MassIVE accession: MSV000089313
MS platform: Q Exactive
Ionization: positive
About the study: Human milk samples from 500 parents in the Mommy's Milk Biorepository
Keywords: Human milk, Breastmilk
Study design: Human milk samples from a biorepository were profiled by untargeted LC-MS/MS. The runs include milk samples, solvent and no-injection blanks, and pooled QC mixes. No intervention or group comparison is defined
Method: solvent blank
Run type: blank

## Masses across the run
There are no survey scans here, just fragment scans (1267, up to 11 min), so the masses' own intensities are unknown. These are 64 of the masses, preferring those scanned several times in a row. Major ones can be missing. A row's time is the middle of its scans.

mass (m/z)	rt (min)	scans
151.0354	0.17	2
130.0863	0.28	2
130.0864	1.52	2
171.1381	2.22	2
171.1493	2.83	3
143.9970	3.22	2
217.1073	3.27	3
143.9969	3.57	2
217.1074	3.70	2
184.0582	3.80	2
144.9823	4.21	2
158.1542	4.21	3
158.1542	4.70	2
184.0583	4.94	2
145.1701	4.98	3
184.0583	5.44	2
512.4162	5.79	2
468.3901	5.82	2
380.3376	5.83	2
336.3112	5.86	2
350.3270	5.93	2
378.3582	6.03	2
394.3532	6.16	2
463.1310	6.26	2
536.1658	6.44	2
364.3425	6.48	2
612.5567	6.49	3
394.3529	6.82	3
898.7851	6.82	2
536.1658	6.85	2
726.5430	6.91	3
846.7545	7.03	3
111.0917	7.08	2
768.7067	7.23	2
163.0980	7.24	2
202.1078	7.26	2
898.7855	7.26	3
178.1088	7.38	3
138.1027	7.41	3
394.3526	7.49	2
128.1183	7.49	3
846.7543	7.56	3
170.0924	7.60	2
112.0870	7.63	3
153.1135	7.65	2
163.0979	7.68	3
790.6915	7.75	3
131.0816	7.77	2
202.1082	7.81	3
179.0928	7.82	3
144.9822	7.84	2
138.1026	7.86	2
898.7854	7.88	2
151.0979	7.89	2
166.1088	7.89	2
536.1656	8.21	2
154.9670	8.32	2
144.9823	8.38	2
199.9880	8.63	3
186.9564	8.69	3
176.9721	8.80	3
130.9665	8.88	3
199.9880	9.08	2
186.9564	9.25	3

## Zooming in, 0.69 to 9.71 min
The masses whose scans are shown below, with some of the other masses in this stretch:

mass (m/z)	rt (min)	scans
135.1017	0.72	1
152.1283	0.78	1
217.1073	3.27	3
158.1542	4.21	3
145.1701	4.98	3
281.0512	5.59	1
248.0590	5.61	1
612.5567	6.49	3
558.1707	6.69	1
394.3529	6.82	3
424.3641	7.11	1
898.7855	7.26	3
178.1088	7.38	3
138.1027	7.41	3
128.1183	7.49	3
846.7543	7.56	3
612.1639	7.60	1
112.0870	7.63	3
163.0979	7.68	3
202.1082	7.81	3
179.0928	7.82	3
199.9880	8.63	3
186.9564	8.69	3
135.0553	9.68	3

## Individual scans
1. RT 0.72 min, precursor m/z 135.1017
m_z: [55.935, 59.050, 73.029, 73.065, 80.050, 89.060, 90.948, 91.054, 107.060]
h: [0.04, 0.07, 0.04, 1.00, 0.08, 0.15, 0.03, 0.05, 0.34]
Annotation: Likely 2-(2-Ethoxyethoxy)ethanol, CCOCCOCCO (C6H14O3, [M+H]+). (p = 0.78). Likely class: Organooxygen compounds.
Annotated peaks:
- 59.050 C3H7O+ (C3H8O2 lost)
- 73.029 C3H5O2+
- 73.065 C4H9O+ from *CCOCC
- 89.060 C4H9O2+ (C2H6O lost)
Chance of each structure for C6H14O3 [M+H]+:
- 2-(2-Ethoxyethoxy)ethanol, CCOCCOCCO, p=78%
- other, p=22%

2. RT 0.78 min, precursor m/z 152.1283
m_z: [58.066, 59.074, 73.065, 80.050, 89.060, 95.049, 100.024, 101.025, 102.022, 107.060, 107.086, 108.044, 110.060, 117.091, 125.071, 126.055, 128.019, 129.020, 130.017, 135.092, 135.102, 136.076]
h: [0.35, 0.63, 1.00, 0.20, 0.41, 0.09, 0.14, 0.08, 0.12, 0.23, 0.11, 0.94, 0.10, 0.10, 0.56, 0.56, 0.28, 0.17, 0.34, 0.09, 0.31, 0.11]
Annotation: Comes out with scan 1, and the two masses fit one molecule, C6H14O3, as [M+H]+ there and [M+NH4]+ here. The ion is then C6H18NO3+.

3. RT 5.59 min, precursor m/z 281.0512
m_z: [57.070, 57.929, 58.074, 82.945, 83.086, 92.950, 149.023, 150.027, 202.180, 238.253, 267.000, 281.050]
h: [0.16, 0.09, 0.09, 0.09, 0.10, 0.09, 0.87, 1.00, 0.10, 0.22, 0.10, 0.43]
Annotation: By mass alone: 57.070 C4H9+. Formula: undetermined. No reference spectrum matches.

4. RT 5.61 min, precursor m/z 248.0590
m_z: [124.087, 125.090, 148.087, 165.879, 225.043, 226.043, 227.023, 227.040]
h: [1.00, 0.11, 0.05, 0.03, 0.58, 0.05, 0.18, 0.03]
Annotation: Reads as siloxane background ion. This scan alone may not settle the call. (p = 0.93)

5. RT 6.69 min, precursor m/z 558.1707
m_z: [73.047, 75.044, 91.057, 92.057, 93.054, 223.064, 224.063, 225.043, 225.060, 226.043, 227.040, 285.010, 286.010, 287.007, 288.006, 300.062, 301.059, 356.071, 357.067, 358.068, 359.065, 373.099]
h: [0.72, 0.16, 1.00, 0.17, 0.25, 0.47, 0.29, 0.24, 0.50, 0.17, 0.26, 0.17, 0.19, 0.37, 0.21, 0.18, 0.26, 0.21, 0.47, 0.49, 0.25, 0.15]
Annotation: By mass alone: 93.054 C3H9O3+, 75.044 C3H7O2+. Formula: undetermined. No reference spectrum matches.

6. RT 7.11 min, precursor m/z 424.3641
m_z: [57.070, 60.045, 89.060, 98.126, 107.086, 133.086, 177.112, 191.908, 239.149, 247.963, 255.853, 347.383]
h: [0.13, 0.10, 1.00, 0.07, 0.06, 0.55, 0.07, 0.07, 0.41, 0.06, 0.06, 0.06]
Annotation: Likely Laureth-5, CCCCCCCCCCCCOCCOCCOCCOCCOCCO or a close isomer (C22H46O6, [M+NH4]+). (p = 0.75). Likely class: Organooxygen compounds.
Annotated peaks:
- 57.070 C4H9+
- 107.086 C8H11+
- 239.149 C10H23O6+
Chance of each structure for C22H46O6 [M+NH4]+:
- Laureth-5, CCCCCCCCCCCCOCCOCCOCCOCCOCCO, p=47%
- CCCCCCCCCCC(C)OCCOCCOCCOCCOCCO, p=17%
- CCCCCCCCCC(CC)OCCOCCOCCOCCOCCO, p=9%
- CCCCCCCC(CCCC)OCCOCCOCCOCCOCCO, p=4%
- other, p=23%

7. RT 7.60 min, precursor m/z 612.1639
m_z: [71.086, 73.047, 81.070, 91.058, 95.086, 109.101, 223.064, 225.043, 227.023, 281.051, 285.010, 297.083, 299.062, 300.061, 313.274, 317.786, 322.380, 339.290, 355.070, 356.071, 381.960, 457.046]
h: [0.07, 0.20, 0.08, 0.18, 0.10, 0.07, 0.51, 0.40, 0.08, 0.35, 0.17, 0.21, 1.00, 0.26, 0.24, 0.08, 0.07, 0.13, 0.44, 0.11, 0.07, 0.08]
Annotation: By mass alone: 109.101 C8H13+, 95.086 C7H11+, 81.070 C6H9+, 71.086 C5H11+. Formula: undetermined. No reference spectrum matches.

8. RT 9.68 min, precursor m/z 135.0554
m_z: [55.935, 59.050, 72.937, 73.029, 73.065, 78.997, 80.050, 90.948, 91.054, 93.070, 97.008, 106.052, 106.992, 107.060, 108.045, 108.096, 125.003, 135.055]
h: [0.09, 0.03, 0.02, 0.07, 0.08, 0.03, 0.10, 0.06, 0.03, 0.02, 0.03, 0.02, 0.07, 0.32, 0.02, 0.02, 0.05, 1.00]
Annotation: Composition C7H7N2O+; not identified further.

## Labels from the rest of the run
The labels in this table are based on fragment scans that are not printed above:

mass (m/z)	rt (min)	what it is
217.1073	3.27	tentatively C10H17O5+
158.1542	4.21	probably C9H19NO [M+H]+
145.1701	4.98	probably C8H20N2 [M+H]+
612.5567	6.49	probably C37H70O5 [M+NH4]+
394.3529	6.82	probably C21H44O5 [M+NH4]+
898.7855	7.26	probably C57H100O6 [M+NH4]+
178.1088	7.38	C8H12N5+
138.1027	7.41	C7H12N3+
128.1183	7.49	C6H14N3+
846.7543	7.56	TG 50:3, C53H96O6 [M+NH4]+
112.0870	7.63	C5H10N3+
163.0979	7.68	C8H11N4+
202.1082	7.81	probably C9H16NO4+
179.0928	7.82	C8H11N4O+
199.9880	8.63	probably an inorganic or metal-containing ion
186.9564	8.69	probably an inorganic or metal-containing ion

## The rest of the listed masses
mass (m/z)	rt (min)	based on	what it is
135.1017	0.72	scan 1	likely 2-(2-Ethoxyethoxy)ethanol, C6H14O3 [M+H]+, usually a lab contaminant
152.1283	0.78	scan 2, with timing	probably [M+NH4]+ of the molecule that gives 135.1017 (likely 2-(2-Ethoxyethoxy)ethanol), usually a lab contaminant
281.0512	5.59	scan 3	unlabelled
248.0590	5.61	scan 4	probably a siloxane background ion
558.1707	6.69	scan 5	unlabelled
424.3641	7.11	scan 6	likely Laureth-5 or an isomer, C22H46O6 [M+NH4]+, usually a lab contaminant
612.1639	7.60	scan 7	unlabelled
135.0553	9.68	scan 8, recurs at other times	probably C7H7N2O+ (perhaps background, or a peak's tail)

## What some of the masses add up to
- At 0.72 min, 2 masses probably come from one molecule, likely 2-(2-Ethoxyethoxy)ethanol (C6H14O3), usually a lab contaminant: 135.1017 [M+H]+ and 152.1283 [M+NH4]+.